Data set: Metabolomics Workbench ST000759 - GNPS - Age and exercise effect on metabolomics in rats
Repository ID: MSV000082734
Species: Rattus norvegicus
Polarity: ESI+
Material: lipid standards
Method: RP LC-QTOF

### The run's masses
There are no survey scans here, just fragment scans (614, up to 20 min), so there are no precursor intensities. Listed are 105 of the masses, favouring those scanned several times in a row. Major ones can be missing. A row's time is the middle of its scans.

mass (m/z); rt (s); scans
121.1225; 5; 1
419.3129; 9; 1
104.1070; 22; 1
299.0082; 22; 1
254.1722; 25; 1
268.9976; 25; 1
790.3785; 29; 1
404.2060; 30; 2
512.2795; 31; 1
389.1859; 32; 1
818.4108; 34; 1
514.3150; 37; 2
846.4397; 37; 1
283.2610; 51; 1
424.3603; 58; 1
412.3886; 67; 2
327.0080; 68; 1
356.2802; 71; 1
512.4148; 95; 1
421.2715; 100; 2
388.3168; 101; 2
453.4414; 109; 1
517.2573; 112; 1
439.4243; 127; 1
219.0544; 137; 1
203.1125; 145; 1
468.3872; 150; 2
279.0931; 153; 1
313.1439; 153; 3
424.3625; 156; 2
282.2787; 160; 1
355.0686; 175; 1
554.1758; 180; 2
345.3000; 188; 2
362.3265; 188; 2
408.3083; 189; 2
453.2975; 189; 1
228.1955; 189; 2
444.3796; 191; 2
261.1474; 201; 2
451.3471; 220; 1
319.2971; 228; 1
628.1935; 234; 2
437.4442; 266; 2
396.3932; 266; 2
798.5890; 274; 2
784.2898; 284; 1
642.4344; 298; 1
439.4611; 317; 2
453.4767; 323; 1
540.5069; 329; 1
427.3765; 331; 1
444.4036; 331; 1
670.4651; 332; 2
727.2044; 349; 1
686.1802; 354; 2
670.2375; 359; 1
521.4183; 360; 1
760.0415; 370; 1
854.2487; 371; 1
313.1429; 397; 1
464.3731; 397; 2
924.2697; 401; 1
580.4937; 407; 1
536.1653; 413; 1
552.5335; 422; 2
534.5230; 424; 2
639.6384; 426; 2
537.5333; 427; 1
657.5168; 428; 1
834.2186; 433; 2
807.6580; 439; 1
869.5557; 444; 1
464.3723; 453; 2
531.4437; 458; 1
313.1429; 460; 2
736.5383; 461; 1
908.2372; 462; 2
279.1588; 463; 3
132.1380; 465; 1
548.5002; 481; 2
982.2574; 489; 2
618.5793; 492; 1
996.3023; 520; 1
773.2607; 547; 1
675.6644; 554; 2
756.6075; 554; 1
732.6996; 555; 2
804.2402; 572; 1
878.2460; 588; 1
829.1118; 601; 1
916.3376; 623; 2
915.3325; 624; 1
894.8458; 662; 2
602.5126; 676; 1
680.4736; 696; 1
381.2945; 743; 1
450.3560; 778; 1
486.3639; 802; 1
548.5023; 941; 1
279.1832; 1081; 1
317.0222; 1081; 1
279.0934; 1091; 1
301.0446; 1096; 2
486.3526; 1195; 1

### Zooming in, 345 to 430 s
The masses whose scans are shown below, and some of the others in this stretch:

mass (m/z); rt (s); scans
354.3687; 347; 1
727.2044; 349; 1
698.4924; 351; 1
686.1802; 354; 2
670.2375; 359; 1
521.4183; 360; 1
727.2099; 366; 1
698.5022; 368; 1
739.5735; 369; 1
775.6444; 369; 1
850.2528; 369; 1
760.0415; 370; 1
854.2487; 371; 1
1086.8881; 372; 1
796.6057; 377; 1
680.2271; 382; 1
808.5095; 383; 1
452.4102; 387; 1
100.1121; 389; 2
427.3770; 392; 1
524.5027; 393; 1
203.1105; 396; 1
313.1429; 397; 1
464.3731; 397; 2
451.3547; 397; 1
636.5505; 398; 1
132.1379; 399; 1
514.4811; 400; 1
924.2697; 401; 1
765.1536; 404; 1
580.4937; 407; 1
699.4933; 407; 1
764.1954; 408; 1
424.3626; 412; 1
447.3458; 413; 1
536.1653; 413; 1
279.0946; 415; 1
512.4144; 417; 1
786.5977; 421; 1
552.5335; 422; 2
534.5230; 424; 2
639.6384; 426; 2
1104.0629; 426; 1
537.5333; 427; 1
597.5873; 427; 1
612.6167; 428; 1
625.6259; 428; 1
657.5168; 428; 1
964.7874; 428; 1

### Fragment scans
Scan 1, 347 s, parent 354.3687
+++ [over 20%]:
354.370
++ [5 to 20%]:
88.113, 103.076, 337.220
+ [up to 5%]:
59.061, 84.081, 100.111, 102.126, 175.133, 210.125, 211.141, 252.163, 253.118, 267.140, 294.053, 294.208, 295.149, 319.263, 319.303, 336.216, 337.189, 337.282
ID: Small ions: 102.126 C6H16N+, 100.111 C6H14N+, 88.113 C5H14N+, 84.081 C5H10N+, 59.061 C2H7N2+.

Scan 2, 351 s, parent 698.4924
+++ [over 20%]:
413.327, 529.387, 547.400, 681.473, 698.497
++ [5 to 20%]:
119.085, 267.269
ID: Best ion formula, uncertain: C42H68NO7+.
Ranked candidates for C42H64O7 [M+NH4]+:
CCCCCCCCCCCCCCCCCC(=O)OCC(O)C1OC(c2ccc(C)c(C)c2)OC2COC(c3ccc(C)c(C)c3)OC21, p=23%
other, p=77%
Peak formulas, by exact mass:
m/z 119.085 C9H11+
m/z 267.269 C18H35O+
m/z 413.327 C24H45O5+
m/z 529.387 C33H53O5+ (loss of C9H15NO2)
m/z 547.400 C33H55O6+ (loss of C9H13NO)
m/z 681.473 C42H65O7+ (loss of NH3)
m/z 698.497 C42H68NO7+ precursor

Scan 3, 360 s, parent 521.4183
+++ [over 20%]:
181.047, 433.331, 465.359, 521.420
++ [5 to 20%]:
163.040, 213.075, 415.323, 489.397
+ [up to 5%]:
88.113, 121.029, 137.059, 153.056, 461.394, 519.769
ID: Mass differences fit CH4O to 489.397, C4H8 to 465.359.

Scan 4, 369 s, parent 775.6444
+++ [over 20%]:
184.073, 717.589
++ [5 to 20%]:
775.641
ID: Best ion formula, uncertain: C42H88N4O6P+. Another ion of the same compound would help confirm this.
Peak formulas, by exact mass:
m/z 717.589 C40H82N2O6P+ (loss of C2H6N2)
m/z 775.641 C42H88N4O6P+ precursor

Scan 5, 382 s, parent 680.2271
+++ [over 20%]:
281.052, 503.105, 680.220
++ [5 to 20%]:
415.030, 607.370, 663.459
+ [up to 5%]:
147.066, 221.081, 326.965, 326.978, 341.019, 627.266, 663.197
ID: Reads as siloxane background ion.

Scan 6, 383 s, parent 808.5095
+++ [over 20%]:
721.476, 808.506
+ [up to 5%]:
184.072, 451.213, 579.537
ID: Best ion formula, uncertain: C42H76NNaO10P+. Another ion of the same compound would help confirm this.
Peak formulas, by exact mass:
m/z 451.213 C20H36O9P+
m/z 808.506 C42H76NNaO10P+ precursor

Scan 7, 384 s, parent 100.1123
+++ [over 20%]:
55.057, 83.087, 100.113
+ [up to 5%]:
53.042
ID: Composition C6H14N+; not identified further.

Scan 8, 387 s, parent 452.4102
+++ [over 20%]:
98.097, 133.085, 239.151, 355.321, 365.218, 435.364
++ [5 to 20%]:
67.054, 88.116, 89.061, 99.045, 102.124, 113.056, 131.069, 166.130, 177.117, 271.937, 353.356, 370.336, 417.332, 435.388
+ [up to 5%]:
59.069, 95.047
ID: Mass differences fit NH3 to 435.388. Small ions: 98.097 C6H12N+, 89.061 C4H9O2+.

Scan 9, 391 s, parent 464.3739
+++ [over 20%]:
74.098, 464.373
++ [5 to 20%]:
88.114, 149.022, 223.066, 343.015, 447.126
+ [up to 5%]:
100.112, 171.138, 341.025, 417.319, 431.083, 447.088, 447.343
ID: Best ion formula, uncertain: C28H50NO4+. Likely class: Steroids and steroid derivatives.
Peak formulas, by exact mass:
m/z 74.098 C4H12N+
m/z 88.114 C5H14N+
m/z 100.112 C6H14N+
m/z 149.022 C8H5O3+
m/z 447.343 C28H47O4+ (loss of NH3)
m/z 464.373 C28H50NO4+ precursor

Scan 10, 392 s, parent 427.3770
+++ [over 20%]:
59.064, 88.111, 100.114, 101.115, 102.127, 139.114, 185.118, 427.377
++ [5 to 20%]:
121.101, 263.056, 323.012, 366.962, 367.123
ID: Small ions: 102.127 C6H16N+, 88.111 C5H14N+.

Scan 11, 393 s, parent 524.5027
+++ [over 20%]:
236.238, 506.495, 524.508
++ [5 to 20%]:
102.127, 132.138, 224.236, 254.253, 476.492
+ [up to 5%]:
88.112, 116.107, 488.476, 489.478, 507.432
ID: Likely the lipid Cer 33:1;O2 (C33H65NO3, [M+H]+).
Peak formulas, by exact mass:
m/z 88.112 C5H14N+
m/z 102.127 C6H16N+
m/z 132.138 C7H18NO+
m/z 224.236 C15H30N+
m/z 236.238 C16H30N+
m/z 506.495 C33H64NO2+ (loss of H2O)
m/z 524.508 C33H66NO3+ precursor

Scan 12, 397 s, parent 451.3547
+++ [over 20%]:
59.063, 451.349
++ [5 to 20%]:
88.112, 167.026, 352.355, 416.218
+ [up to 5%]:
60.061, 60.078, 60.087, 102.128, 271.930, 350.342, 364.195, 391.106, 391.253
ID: Small ions: 102.128 C6H16N+, 88.112 C5H14N+.

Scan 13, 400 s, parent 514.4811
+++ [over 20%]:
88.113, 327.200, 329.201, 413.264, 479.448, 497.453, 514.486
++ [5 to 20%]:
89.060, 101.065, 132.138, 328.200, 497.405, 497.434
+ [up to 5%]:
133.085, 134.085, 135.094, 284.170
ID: Mass differences fit NH3 to 497.453, H2O + NH3 to 479.448. Small ions: 132.138 C7H18NO+, 89.060 C4H9O2+, 88.113 C5H14N+.

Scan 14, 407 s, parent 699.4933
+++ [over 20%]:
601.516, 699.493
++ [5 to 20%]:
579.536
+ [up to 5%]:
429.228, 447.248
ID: Ion C37H73NaO8P+, likely [M+Na]+ of C37H73O8P; structure open.
Peak formulas, by exact mass:
m/z 579.536 C35H72NaO4+ (loss of C2HO4P)
m/z 601.516 C37H70NaO4+ (loss of H3PO4)
m/z 699.493 C37H73NaO8P+ precursor

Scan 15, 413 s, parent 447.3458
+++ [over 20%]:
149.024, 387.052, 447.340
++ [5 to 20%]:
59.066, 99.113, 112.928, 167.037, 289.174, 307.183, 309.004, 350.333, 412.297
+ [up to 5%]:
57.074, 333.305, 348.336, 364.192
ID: Ion C28H47O4+, likely [M+H]+ of C28H46O4; structure open.
Ranked candidates for C28H46O4 [M+H]+:
bis(2-propylheptyl) benzene-1,2-dicarboxylate, CCCCCC(CCC)COC(=O)c1ccccc1C(=O)OCC(CCC)CCCCC, p=9%
Didecyl phthalate, CCCCCCCCCCOC(=O)c1ccccc1C(=O)OCCCCCCCCCC, p=5%
other, p=86%
Peak formulas, by exact mass:
m/z 149.024 C8H5O3+

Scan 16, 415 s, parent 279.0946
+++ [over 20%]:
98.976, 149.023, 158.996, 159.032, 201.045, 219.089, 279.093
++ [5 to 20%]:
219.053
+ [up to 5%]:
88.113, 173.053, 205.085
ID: Reads as metal adduct ion.

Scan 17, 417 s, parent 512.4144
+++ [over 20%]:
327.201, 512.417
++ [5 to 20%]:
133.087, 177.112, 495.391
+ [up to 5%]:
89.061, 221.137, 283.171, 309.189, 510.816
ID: Ion C26H58NO8+, likely [M+NH4]+ of C26H54O8; structure open. Likely class: Organooxygen compounds.
Ranked candidates for C26H54O8 [M+NH4]+:
Dodecylheptaglycol, CCCCCCCCCCCCOCCOCCOCCOCCOCCOCCOCCO, p=14%
CCCCCCCCCCC(C)OCCOCCOCCOCCOCCOCCOCCO (in silico), p=7%
CCCCCCCC(CCCC)OCCOCCOCCOCCOCCOCCOCCO, p=6%
other, p=73%
Peak formulas, by exact mass:
m/z 89.061 C4H9O2+
m/z 133.087 C6H13O3+
m/z 177.112 C8H17O4+
m/z 327.201 C14H31O8+ (loss of C12H27N)
m/z 495.391 C26H55O8+ (loss of NH3)
m/z 512.417 C26H58NO8+ precursor

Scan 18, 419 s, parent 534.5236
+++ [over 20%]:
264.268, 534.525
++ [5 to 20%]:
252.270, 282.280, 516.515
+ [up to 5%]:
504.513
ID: Composition C35H68NO2+; not identified further.
Peak formulas, by exact mass:
m/z 252.270 C17H34N+
m/z 264.268 C18H34N+
m/z 282.280 C18H36NO+
m/z 516.515 C35H66NO+ (loss of H2O)
m/z 534.525 C35H68NO2+ precursor

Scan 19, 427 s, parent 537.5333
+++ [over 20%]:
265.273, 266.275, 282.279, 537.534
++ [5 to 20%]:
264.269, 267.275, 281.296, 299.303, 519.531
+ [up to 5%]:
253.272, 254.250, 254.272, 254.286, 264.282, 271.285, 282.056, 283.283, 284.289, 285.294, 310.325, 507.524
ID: Best ion formula, uncertain: C34H69N2O2+.

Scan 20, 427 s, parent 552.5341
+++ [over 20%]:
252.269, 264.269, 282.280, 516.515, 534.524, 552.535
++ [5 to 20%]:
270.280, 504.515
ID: Cer 18:1;O2/17:0, C35H69NO3, [M+H]+; ceramide by its class-specific fragments.
Peak formulas, by exact mass:
m/z 252.269 C17H34N+
m/z 264.269 C18H34N+
m/z 270.280 C17H36NO+
m/z 282.280 C18H36NO+
m/z 504.515 C34H66NO+ (loss of CH4O2)
m/z 516.515 C35H66NO+ (loss of 2 H2O)
m/z 534.524 C35H68NO2+ (loss of H2O)
m/z 552.535 C35H70NO3+ precursor

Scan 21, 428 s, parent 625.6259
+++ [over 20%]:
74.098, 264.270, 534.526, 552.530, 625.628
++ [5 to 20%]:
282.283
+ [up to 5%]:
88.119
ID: Small ions: 74.098 C4H12N+. Formula candidates: C39H81N2O3+ 0.11.

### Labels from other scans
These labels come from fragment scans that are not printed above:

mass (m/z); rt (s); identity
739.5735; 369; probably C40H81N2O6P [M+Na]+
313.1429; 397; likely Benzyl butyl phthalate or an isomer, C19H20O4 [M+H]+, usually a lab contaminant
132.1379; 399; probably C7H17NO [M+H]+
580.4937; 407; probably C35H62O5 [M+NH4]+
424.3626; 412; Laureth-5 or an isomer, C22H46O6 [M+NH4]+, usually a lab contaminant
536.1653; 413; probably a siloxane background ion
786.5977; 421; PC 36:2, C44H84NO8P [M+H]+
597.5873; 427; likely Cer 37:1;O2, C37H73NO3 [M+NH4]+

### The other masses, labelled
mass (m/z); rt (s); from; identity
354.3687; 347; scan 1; unlabelled
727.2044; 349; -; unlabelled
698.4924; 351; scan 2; tentatively C42H68NO7+
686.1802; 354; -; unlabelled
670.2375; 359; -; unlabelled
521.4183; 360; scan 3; unlabelled
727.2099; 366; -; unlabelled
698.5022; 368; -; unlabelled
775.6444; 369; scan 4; tentatively C42H88N4O6P+
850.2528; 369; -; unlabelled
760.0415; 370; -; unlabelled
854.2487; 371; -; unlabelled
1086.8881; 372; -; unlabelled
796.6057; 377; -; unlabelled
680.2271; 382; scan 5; probably a siloxane background ion
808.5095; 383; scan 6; tentatively C42H76NNaO10P+
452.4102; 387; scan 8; unlabelled
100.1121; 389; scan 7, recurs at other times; probably C6H14N+ (perhaps background, or a peak's tail)
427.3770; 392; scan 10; unlabelled
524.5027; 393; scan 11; likely Cer 33:1;O2, C33H65NO3 [M+H]+
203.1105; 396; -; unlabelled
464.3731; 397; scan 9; tentatively C28H50NO4+
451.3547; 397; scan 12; unlabelled
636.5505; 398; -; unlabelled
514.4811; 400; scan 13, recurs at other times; unlabelled (perhaps background, or a peak's tail)
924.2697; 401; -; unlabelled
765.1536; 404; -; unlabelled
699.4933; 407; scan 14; probably C37H73O8P [M+Na]+
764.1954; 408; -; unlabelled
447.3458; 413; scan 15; probably C28H46O4 [M+H]+
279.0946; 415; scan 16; probably a metal adduct ion
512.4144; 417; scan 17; probably C26H54O8 [M+NH4]+
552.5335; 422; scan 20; Cer 18:1;O2/17:0, C35H69NO3 [M+H]+
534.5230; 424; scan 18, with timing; probably [M+H-H2O]+ of the molecule that gives 552.5335 (Cer 18:1;O2/17:0)
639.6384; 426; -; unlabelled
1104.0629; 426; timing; probably [2M+H]+ of the molecule that gives 552.5335 (Cer 18:1;O2/17:0)
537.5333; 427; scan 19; tentatively C34H69N2O2+
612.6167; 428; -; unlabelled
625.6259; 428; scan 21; unlabelled
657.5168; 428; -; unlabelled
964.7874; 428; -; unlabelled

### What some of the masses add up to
- At 422 s, 3 masses probably come from one molecule, Cer 18:1;O2/17:0 (C35H69NO3): 552.5335 [M+H]+, 534.5230 [M+H-H2O]+ and 1104.0629 [2M+H]+.